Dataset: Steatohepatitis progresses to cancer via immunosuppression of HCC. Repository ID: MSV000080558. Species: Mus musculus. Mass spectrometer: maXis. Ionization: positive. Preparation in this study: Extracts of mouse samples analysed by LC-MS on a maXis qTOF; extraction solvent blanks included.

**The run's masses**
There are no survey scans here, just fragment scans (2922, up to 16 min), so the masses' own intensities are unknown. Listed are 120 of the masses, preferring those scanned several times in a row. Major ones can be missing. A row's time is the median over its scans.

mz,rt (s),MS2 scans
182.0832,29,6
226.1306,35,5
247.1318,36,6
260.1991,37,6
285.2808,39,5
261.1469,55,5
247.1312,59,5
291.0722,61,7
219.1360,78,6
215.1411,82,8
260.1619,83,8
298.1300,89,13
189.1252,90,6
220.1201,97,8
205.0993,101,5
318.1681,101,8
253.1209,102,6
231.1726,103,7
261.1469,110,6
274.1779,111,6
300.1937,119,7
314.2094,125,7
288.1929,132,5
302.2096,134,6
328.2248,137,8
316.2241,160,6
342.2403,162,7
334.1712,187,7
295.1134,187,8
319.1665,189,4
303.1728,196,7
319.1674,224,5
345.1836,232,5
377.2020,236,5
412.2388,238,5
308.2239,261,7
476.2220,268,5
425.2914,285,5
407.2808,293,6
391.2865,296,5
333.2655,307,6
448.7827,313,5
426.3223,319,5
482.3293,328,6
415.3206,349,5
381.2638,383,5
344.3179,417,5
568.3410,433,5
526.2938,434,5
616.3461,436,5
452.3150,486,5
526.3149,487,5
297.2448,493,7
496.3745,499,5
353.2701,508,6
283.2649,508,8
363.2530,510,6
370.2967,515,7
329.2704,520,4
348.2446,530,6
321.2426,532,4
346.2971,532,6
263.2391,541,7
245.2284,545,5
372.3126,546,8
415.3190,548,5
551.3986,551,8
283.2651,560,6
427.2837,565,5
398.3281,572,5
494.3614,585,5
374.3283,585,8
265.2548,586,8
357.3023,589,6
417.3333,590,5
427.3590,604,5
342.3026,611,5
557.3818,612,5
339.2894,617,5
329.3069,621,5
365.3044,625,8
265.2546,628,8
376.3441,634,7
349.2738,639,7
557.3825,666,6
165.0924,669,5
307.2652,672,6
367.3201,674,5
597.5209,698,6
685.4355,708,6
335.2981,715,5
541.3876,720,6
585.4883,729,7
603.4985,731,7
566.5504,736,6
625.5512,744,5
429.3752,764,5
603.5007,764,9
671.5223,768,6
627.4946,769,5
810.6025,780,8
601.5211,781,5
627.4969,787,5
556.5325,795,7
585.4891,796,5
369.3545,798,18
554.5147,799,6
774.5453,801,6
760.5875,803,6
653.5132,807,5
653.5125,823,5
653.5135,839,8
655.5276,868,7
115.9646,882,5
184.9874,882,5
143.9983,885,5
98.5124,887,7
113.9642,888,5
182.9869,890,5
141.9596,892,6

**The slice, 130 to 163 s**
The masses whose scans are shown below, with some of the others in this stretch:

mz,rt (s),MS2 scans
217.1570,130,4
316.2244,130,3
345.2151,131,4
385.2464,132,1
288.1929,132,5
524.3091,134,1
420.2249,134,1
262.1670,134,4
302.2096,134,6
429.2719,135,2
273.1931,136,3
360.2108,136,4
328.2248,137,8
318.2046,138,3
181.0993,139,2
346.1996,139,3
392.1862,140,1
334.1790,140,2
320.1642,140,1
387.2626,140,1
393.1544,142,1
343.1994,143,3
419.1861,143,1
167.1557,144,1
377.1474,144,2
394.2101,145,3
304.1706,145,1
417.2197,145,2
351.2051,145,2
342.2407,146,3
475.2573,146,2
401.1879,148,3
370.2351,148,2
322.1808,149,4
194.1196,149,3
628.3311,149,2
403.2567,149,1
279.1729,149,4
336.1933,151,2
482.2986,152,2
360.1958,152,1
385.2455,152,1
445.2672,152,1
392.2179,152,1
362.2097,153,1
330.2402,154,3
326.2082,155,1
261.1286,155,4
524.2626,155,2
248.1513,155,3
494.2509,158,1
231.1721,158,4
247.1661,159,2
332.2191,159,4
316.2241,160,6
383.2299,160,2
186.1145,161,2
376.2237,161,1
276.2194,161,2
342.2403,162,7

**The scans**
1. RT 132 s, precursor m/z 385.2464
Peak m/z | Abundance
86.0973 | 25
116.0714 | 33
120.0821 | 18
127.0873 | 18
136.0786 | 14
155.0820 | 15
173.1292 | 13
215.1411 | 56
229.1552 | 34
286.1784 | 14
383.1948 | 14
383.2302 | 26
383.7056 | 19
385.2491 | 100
Best ion formula, uncertain: C18H33N4O5+. A better scan would help confirm this.
Annotated peaks: 86.0973 = C5H12N+; 116.0714 = C5H10NO2+; 120.0821 = C8H10N+; 127.0873 = C6H11N2O+; 155.0820 = C7H11N2O2+; 173.1292 = C8H17N2O2+; 215.1411 = C10H19N2O3+; 229.1552 = C11H21N2O3+; 286.1784 = C13H24N3O4+ (loss of C5H9NO); 385.2491 = C18H33N4O5+ precursor

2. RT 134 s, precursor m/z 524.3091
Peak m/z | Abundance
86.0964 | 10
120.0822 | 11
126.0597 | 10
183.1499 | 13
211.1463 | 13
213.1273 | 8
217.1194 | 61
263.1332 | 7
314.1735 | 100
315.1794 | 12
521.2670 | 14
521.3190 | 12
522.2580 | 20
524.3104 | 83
Best ion formula, uncertain: C25H42N5O7+. The call may need more than this one scan.
Annotated peaks: 86.0964 = C5H12N+; 120.0822 = C8H10N+; 183.1499 = C10H19N2O+; 211.1463 = C11H19N2O2+; 213.1273 = C15H17O+; 217.1194 = C9H17N2O4+; 314.1735 = C14H24N3O5+; 524.3104 = C25H42N5O7+ precursor

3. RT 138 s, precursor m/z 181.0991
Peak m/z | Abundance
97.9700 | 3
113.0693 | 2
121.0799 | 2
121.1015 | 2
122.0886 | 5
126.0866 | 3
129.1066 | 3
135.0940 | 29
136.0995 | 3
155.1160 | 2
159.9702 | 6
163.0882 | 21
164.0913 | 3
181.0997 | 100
Neutral losses: H2O to 163.0882, CH2O2 to 135.0940. Formula candidates: C7H18O3P+, score 0.09.

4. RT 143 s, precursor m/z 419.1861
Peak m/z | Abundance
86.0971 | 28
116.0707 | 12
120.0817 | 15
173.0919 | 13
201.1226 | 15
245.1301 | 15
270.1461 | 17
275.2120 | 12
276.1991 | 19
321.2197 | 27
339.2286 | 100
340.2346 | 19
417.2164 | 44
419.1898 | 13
Neutral losses: SO3 to 339.2286. Low-mass fragments fit 120.0817 C8H10N+, 116.0707 C5H10NO2+, 86.0971 C5H12N+.

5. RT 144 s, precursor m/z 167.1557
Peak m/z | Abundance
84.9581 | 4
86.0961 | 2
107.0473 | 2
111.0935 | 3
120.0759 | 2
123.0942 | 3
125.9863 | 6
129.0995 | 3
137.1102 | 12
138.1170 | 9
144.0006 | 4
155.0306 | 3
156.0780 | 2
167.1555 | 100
Neutral losses: C4H8 to 111.0935. Low-mass fragments fit 111.0935 C6H11N2+, 86.0961 C5H12N+.

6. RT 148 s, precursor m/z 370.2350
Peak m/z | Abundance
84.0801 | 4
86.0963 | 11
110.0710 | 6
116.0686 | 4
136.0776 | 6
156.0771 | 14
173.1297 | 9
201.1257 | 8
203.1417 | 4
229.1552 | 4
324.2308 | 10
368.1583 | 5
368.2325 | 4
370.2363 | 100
Best ion formula, uncertain: C18H32N3O5+.
Annotated peaks: 84.0801 = C5H10N+; 86.0963 = C5H12N+; 110.0710 = C5H8N3+; 136.0776 = C8H10NO+; 156.0771 = C6H10N3O2+; 173.1297 = C8H17N2O2+; 201.1257 = C9H17N2O3+; 229.1552 = C11H21N2O3+; 324.2308 = C17H30N3O3+ (loss of CH2O2); 370.2363 = C18H32N3O5+ precursor

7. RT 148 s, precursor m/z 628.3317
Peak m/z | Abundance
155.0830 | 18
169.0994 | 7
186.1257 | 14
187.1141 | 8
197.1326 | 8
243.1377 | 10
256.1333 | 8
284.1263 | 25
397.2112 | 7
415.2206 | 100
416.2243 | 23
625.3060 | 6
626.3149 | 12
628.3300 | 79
Ion C27H46N7O10+, likely [M+H]+ of C27H45N7O10; structure open.
Annotated peaks: 155.0830 = C7H11N2O2+; 187.1141 = C13H15O+; 197.1326 = C15H17+; 415.2206 = C18H31N4O7+; 628.3300 = C27H46N7O10+ precursor
Ranked candidates for C27H45N7O10 [M+H]+: CCC(C)C(NC(=O)C(CCC(=O)O)NC(=O)CNC(=O)C1CCCN1C(=O)C(NC(=O)C(N)CC(N)=O)C(C)C)C(=O)O (in silico), p=8%; CC(C)CC(NC(=O)C(CCC(=O)O)NC(=O)CNC(=O)C1CCCN1C(=O)C(NC(=O)C(N)CC(N)=O)C(C)C)C(=O)O (in silico), p=3%; something else, p=89%

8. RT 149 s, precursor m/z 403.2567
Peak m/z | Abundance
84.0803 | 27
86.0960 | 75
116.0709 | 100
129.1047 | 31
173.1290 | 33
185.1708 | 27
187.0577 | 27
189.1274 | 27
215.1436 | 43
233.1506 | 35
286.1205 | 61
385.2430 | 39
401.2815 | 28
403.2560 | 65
Best ion formula, uncertain: C18H35N4O6+. This ion alone may not settle the call.
Annotated peaks: 84.0803 = C5H10N+; 86.0960 = C5H12N+; 116.0709 = C5H10NO2+; 173.1290 = C8H17N2O2+; 189.1274 = C13H17O+; 215.1436 = C15H19O+; 233.1506 = C10H21N2O4+; 385.2430 = C18H33N4O5+ (loss of H2O); 403.2560 = C18H35N4O6+ precursor

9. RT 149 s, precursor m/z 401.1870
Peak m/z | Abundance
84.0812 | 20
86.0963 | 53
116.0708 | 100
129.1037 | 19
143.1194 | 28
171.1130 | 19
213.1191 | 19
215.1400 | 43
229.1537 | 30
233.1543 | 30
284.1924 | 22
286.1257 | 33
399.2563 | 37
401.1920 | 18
Low-mass fragments fit 143.1194 C7H15N2O+, 129.1037 C6H13N2O+, 116.0708 C5H10NO2+, 86.0963 C5H12N+, 84.0812 C5H10N+.

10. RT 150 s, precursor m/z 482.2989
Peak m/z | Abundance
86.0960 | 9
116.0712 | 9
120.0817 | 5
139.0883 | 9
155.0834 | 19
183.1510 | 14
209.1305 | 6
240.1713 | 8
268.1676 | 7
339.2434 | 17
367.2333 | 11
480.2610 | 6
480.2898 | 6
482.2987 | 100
Ion C23H40N5O6+, likely [M+H]+ of C23H39N5O6; structure open. Class: Polypeptides.
Annotated peaks: 86.0960 = C5H12N+; 116.0712 = C5H10NO2+; 120.0817 = C8H10N+; 139.0883 = C7H11N2O+; 155.0834 = C7H11N2O2+; 183.1510 = C10H19N2O+; 209.1305 = C11H17N2O2+; 240.1713 = C12H22N3O2+; 268.1676 = C13H22N3O3+; 367.2333 = C18H31N4O4+; 482.2987 = C23H40N5O6+ precursor

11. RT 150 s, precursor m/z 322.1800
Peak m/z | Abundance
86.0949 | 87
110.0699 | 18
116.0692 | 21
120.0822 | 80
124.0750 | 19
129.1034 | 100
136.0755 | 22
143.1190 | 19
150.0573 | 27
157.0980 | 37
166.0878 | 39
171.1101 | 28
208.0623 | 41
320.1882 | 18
Ion C16H24N3O4+, likely [M+H]+ of C16H23N3O4; structure open. A better scan would help confirm this.
Annotated peaks: 120.0822 = C8H10N+; 124.0750 = C7H10NO+; 129.1034 = C6H13N2O+; 136.0755 = C8H10NO+; 143.1190 = C7H15N2O+; 157.0980 = C7H13N2O2+; 166.0878 = C9H12NO2+; 208.0623 = C10H10NO4+

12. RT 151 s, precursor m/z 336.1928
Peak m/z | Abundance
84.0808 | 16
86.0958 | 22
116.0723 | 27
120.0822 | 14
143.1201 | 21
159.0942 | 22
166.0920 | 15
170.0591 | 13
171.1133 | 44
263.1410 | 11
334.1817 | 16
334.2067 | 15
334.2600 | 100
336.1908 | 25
Best ion formula, uncertain: C17H26N3O4+. A better scan would help confirm this.

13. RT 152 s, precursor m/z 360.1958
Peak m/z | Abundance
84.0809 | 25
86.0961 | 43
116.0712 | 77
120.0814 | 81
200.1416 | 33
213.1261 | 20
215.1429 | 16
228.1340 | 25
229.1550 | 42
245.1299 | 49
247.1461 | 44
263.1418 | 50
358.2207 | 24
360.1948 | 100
Tentatively Pro-Phe-Pro, O=C(NC(Cc1ccccc1)C(=O)N1CCCC1C(=O)O)C1CCCN1 or a related isomer (C19H25N3O4, [M+H]+). A better scan would help confirm this.
Annotated peaks: 84.0809 = C5H10N+; 86.0961 = C5H12N+; 116.0712 = C5H10NO2+; 120.0814 = C8H10N+; 215.1429 = C15H19O+; 228.1340 = C10H18N3O3+; 229.1550 = C11H21N2O3+; 245.1299 = C14H17N2O2+; 247.1461 = C14H19N2O2+; 263.1418 = C14H19N2O3+ (loss of C5H7NO); 360.1948 = C19H26N3O4+ precursor
Ranked candidates for C19H25N3O4 [M+H]+: Pro-Phe-Pro, O=C(NC(Cc1ccccc1)C(=O)N1CCCC1C(=O)O)C1CCCN1, p=36%; something else, p=64%

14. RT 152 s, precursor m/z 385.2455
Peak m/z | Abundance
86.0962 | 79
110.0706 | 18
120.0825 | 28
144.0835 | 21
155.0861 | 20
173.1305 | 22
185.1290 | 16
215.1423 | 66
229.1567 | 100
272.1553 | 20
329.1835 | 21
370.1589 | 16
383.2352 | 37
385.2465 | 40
Ion C18H33N4O5+, likely [M+H]+ of C18H32N4O5; structure open. A better scan would help confirm this.
Annotated peaks: 86.0962 = C5H12N+; 110.0706 = C5H8N3+; 120.0825 = C8H10N+; 155.0861 = C12H11+; 173.1305 = C8H17N2O2+; 185.1290 = C9H17N2O2+; 215.1423 = C15H19O+; 229.1567 = C11H21N2O3+; 329.1835 = C14H25N4O5+ (loss of C4H8); 385.2465 = C18H33N4O5+ precursor

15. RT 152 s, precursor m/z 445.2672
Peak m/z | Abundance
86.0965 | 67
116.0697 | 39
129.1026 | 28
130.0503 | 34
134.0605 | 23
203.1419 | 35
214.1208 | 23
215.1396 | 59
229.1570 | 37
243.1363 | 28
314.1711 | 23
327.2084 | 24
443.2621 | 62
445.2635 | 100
Ion C20H37N4O7+, likely [M+H]+ of C20H36N4O7; structure open. A better scan would help confirm this.
Annotated peaks: 86.0965 = C5H12N+; 129.1026 = C6H13N2O+; 130.0503 = C5H8NO3+; 134.0605 = C8H8NO+; 215.1396 = C10H19N2O3+; 229.1570 = C11H21N2O3+; 243.1363 = C11H19N2O4+; 314.1711 = C14H24N3O5+; 445.2635 = C20H37N4O7+ precursor

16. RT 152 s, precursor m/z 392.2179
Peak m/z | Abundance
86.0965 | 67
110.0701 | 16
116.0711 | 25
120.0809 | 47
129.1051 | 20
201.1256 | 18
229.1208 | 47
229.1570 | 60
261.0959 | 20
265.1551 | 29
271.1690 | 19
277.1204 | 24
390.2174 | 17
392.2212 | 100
Ion C20H30N3O5+, likely [M+H]+ of C20H29N3O5; structure open. A better scan would help confirm this.
Annotated peaks: 86.0965 = C5H12N+; 116.0711 = C5H10NO2+; 120.0809 = C8H10N+; 201.1256 = C9H17N2O3+; 229.1208 = C10H17N2O4+; 229.1570 = C11H21N2O3+; 265.1551 = C14H21N2O3+; 277.1204 = C14H17N2O4+; 392.2212 = C20H30N3O5+ precursor
Ranked candidates for C20H29N3O5 [M+H]+: Tyr-Pro-Ile, CCC(C)C(NC(=O)C1CCCN1C(=O)C(N)Cc1ccc(O)cc1)C(=O)O, p=6%; Tyr-Pro-Leu, CC(C)CC(NC(=O)C1CCCN1C(=O)C(N)Cc1ccc(O)cc1)C(=O)O, p=5%; something else, p=89%

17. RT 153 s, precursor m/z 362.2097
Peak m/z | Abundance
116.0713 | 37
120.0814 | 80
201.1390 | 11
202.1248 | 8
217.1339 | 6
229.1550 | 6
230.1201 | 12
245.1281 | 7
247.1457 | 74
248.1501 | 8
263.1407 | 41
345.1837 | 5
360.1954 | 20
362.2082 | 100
Tentatively Val-Phe-Pro, CC(C)C(N)C(=O)NC(Cc1ccccc1)C(=O)N1CCCC1C(=O)O or a related isomer (C19H27N3O4, [M+H]+). Class: Carboxylic acids and derivatives.
Annotated peaks: 116.0713 = C5H10NO2+; 120.0814 = C8H10N+; 201.1390 = C13H17N2+; 202.1248 = C13H16NO+; 217.1339 = C13H17N2O+; 229.1550 = C11H21N2O3+; 230.1201 = C14H16NO2+; 245.1281 = C14H17N2O2+; 247.1457 = C14H19N2O2+; 263.1407 = C14H19N2O3+ (loss of C5H9NO); 345.1837 = C19H25N2O4+ (loss of NH3); 362.2082 = C19H28N3O4+ precursor

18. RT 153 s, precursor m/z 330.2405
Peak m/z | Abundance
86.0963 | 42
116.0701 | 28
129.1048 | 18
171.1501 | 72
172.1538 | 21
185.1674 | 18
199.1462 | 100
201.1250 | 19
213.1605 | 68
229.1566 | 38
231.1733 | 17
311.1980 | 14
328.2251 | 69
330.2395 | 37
Ion C16H32N3O4+, likely [M+H]+ of C16H31N3O4; structure open.
Annotated peaks: 86.0963 = C5H12N+; 116.0701 = C5H10NO2+; 171.1501 = C9H19N2O+; 199.1462 = C10H19N2O2+; 201.1250 = C9H17N2O3+; 213.1605 = C11H21N2O2+; 229.1566 = C11H21N2O3+; 330.2395 = C16H32N3O4+ precursor

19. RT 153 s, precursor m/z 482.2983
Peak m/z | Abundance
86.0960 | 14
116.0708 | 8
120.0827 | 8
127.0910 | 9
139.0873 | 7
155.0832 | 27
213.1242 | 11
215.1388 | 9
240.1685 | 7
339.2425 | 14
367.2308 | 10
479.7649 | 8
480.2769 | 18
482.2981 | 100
Ion C23H40N5O6+, likely [M+H]+ of C23H39N5O6; structure open. Class: Polypeptides. A better scan would help confirm this.
Annotated peaks: 86.0960 = C5H12N+; 116.0708 = C5H10NO2+; 120.0827 = C8H10N+; 139.0873 = C7H11N2O+; 155.0832 = C7H11N2O2+; 213.1242 = C10H17N2O3+; 240.1685 = C7H22N5O4+; 482.2981 = C23H40N5O6+ precursor

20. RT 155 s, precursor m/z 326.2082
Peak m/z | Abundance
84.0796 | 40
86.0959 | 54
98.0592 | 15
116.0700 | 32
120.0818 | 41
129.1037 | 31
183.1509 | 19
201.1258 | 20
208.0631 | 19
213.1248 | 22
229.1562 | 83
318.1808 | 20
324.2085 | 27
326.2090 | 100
Best ion formula, uncertain: C16H28N3O4+.
Annotated peaks: 86.0959 = C5H12N+; 98.0592 = C5H8NO+; 116.0700 = C5H10NO2+; 120.0818 = C8H10N+; 129.1037 = C6H13N2O+; 183.1509 = C10H19N2O+; 201.1258 = C9H17N2O3+; 213.1248 = C10H17N2O3+; 229.1562 = C11H21N2O3+ (loss of C5H7NO); 326.2090 = C16H28N3O4+ precursor
Ranked candidates for C16H27N3O4 [M+H]+: Ile-Pro-Pro, CCC(C)C(N)C(=O)N1CCCC1C(=O)N1CCCC1C(=O)O, p=10%; Leu-Pro-Pro, CC(C)CC(N)C(=O)N1CCCC1C(=O)N1CCCC1C(=O)O, p=5%; Pro-Ile-Pro, CCC(C)C(NC(=O)C1CCCN1)C(=O)N1CCCC1C(=O)O, p=4%; CC(C)C(NC(=O)C1CCN(C(=O)C2CCCN2)CC1)C(=O)O, p=3%; something else, p=78%

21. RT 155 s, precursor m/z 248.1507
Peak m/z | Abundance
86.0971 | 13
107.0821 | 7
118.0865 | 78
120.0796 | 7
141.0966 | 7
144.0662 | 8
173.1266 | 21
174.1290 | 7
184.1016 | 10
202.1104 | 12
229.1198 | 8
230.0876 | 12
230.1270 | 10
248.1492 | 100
Ion C11H22NO5+, likely [M+H]+ of C11H21NO5; structure open. A better scan would help confirm this.
Annotated peaks: 86.0971 = C5H12N+; 118.0865 = C5H12NO2+; 144.0662 = C6H10NO3+; 248.1492 = C11H22NO5+ precursor

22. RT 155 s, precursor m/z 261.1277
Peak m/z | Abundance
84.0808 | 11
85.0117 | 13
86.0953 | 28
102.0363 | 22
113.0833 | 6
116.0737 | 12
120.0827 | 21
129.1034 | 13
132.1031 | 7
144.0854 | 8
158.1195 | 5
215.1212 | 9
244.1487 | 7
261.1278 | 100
Best ion formula, uncertain: C11H21N2O3S+.

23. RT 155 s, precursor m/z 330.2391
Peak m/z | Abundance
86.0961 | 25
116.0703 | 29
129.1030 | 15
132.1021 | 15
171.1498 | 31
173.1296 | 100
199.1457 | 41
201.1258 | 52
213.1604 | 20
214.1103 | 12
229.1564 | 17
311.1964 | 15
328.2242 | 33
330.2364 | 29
Best ion formula, uncertain: C16H32N3O4+.
Annotated peaks: 86.0961 = C5H12N+; 116.0703 = C5H10NO2+; 129.1030 = C6H13N2O+; 132.1021 = C6H14NO2+; 171.1498 = C9H19N2O+; 173.1296 = C8H17N2O2+; 199.1457 = C10H19N2O2+; 201.1258 = C9H17N2O3+; 213.1604 = C11H21N2O2+; 229.1564 = C11H21N2O3+; 330.2364 = C16H32N3O4+ precursor

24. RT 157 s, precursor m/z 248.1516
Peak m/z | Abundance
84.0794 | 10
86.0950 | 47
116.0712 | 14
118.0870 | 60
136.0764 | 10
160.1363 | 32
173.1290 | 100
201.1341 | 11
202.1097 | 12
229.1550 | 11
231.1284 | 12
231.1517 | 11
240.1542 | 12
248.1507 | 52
Best ion formula, uncertain: C11H22NO5+. A better scan would help confirm this.

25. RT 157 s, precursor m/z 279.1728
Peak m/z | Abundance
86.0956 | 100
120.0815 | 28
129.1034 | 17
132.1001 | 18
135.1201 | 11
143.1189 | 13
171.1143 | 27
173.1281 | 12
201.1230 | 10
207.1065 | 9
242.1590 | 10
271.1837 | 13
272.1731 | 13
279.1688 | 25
Best ion formula, uncertain: C15H23N2O3+.
Annotated peaks: 86.0956 = C5H12N+; 120.0815 = C8H10N+; 129.1034 = C6H13N2O+; 143.1189 = C7H15N2O+; 171.1143 = C8H15N2O2+; 173.1281 = C8H17N2O2+; 201.1230 = C9H17N2O3+ (loss of C6H6); 279.1688 = C15H23N2O3+ precursor
Ranked candidates for C15H22N2O3 [M+H]+: tolycaine, CCN(CC)CC(=O)Nc1c(C)cccc1C(=O)OC, p=10%; something else, p=90%

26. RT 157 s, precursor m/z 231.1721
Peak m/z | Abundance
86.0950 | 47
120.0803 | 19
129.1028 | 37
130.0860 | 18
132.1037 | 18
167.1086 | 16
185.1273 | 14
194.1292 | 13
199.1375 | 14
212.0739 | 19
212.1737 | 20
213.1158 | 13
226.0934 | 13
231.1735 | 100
Best ion formula, uncertain: C11H23N2O3+. A better scan would help confirm this.

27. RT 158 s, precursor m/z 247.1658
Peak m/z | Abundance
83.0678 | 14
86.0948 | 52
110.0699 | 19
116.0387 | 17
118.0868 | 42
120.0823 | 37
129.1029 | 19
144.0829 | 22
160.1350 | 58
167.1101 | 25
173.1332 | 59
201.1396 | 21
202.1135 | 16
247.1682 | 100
Ion formula C11H23N2O4+; adduct and structure open. A better scan would help confirm this. Some main peaks are unassigned, so the spectrum may be mixed.

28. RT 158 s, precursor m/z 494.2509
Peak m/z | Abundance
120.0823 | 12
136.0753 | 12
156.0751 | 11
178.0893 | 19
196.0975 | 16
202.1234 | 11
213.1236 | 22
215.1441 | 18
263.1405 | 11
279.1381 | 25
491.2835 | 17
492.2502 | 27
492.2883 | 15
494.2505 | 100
Low-mass fragments fit 120.0823 C8H10N+.

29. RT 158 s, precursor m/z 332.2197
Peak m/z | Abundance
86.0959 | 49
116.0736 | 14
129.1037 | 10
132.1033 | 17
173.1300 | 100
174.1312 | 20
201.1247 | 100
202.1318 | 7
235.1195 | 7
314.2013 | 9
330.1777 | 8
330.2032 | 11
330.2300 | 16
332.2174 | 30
Ion C15H30N3O5+, likely [M+H]+ of C15H29N3O5; structure open. Class: Carboxylic acids and derivatives.
Annotated peaks: 86.0959 = C5H12N+; 129.1037 = C6H13N2O+; 132.1033 = C6H14NO2+; 173.1300 = C8H17N2O2+; 201.1247 = C9H17N2O3+; 332.2174 = C15H30N3O5+ precursor
Ranked candidates for C15H29N3O5 [M+H]+: Ser-Leu-Leu, CC(C)CC(NC(=O)C(CC(C)C)NC(=O)C(N)CO)C(=O)O, p=23%; Ser-Leu-Ile, CCC(C)C(NC(=O)C(CC(C)C)NC(=O)C(N)CO)C(=O)O, p=9%; Ser-Ile-Leu, CCC(C)C(NC(=O)C(N)CO)C(=O)NC(CC(C)C)C(=O)O, p=7%; Ser-Ile-Ile, CCC(C)C(NC(=O)C(NC(=O)C(N)CO)C(C)CC)C(=O)O, p=5%; something else, p=56%

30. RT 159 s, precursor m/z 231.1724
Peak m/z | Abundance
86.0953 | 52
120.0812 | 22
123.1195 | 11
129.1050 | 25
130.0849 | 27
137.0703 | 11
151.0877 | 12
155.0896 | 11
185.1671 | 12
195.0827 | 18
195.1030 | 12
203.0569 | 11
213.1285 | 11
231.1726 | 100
Best ion formula, uncertain: C11H23N2O3+. A better scan would help confirm this.

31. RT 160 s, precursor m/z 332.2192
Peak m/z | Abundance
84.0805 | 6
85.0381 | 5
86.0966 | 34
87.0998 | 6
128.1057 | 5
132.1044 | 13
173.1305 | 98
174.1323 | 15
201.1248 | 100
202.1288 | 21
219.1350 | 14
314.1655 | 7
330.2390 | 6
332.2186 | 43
Ion C15H30N3O5+, likely [M+H]+ of C15H29N3O5; structure open. A better scan would help confirm this.
Annotated peaks: 84.0805 = C5H10N+; 86.0966 = C5H12N+; 173.1305 = C8H17N2O2+; 201.1248 = C9H17N2O3+; 219.1350 = C9H19N2O4+; 332.2186 = C15H30N3O5+ precursor
Ranked candidates for C15H29N3O5 [M+H]+: Ser-Ile-Ile, CCC(C)C(NC(=O)C(NC(=O)C(N)CO)C(C)CC)C(=O)O, p=15%; Ser-Leu-Ile, CCC(C)C(NC(=O)C(CC(C)C)NC(=O)C(N)CO)C(=O)O, p=6%; Ser-Ile-Leu, CCC(C)C(NC(=O)C(N)CO)C(=O)NC(CC(C)C)C(=O)O, p=6%; Ser-Leu-Leu, CC(C)CC(NC(=O)C(CC(C)C)NC(=O)C(N)CO)C(=O)O, p=5%; Thr-Val-Leu, CC(C)CC(NC(=O)C(NC(=O)C(N)C(C)O)C(C)C)C(=O)O, p=4%; something else, p=64%

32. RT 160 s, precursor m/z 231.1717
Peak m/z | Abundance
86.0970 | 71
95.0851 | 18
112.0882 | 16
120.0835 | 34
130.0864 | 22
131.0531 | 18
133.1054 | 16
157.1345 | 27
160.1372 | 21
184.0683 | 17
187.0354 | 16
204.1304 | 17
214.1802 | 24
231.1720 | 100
Best ion formula, uncertain: C11H23N2O3+.

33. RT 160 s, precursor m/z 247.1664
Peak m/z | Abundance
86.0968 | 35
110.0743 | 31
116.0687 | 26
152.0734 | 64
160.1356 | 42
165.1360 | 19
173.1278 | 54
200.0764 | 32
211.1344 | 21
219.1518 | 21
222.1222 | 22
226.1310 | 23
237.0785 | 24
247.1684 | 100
Ion formula C11H23N2O4+; adduct and structure open. A better scan would help confirm this.

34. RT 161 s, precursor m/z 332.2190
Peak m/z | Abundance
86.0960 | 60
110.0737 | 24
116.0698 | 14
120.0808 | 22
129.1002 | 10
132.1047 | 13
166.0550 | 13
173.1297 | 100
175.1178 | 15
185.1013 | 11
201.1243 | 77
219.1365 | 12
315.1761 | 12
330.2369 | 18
Best ion formula, uncertain: C15H30N3O5+.
Annotated peaks: 86.0960 = C5H12N+; 116.0698 = C5H10NO2+; 120.0808 = C8H10N+; 173.1297 = C8H17N2O2+; 201.1243 = C9H17N2O3+; 219.1365 = C9H19N2O4+
Ranked candidates for C15H29N3O5 [M+H]+: Ser-Leu-Leu, CC(C)CC(NC(=O)C(CC(C)C)NC(=O)C(N)CO)C(=O)O, p=20%; Ser-Ile-Ile, CCC(C)C(NC(=O)C(NC(=O)C(N)CO)C(C)CC)C(=O)O, p=10%; Ser-Leu-Ile, CCC(C)C(NC(=O)C(CC(C)C)NC(=O)C(N)CO)C(=O)O, p=9%; Ser-Ile-Leu, CCC(C)C(NC(=O)C(N)CO)C(=O)NC(CC(C)C)C(=O)O, p=8%; Leu-Ser-Leu, CC(C)CC(N)C(=O)NC(CO)C(=O)NC(CC(C)C)C(=O)O, p=5%; something else, p=48%

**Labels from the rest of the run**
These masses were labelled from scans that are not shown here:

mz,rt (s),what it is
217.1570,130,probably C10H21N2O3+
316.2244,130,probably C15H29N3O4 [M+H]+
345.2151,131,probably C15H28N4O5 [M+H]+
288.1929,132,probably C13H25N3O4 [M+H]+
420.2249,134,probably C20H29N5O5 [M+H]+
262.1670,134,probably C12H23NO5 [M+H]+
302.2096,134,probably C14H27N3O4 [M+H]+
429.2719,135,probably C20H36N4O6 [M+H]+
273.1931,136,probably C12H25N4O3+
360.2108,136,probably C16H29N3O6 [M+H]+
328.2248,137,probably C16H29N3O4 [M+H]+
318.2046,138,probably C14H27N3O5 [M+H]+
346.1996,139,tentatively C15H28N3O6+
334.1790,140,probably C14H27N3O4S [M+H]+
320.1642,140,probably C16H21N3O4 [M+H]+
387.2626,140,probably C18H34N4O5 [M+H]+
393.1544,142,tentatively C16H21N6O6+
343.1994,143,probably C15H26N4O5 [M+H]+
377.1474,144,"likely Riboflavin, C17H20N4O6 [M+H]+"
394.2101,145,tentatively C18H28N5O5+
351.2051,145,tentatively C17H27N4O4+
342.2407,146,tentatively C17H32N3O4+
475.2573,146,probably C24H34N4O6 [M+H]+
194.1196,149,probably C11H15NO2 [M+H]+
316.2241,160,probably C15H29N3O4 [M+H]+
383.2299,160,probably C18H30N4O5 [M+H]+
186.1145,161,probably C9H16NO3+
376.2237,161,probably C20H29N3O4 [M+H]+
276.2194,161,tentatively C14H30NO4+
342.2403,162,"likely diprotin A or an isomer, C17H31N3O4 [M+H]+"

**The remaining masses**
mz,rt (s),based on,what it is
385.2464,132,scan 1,tentatively C18H33N4O5+
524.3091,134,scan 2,tentatively C25H42N5O7+
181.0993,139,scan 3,unknown
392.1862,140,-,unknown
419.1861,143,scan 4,unknown
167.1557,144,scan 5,unknown
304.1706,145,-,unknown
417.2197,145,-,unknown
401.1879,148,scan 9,unknown
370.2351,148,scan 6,tentatively C18H32N3O5+
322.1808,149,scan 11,probably C16H23N3O4 [M+H]+
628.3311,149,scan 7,probably C27H45N7O10 [M+H]+
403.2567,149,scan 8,tentatively C18H35N4O6+
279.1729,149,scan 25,tentatively C15H23N2O3+
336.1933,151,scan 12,tentatively C17H26N3O4+
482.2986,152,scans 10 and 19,probably C23H39N5O6 [M+H]+
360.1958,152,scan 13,"tentatively Pro-Phe-Pro or an isomer, C19H25N3O4 [M+H]+"
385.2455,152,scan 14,probably C18H32N4O5 [M+H]+
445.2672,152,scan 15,probably C20H36N4O7 [M+H]+
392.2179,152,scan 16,probably C20H29N3O5 [M+H]+
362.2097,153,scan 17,"tentatively Val-Phe-Pro or an isomer, C19H27N3O4 [M+H]+"
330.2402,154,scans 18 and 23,probably C16H31N3O4 [M+H]+
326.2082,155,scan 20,tentatively C16H28N3O4+
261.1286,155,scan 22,tentatively C11H21N2O3S+
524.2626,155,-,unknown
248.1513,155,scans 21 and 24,probably C11H21NO5 [M+H]+
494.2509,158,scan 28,unknown
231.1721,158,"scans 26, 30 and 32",tentatively C11H23N2O3+
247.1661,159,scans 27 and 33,probably C11H23N2O4+ (the spectrum may be mixed)
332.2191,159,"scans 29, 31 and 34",probably C15H29N3O5 [M+H]+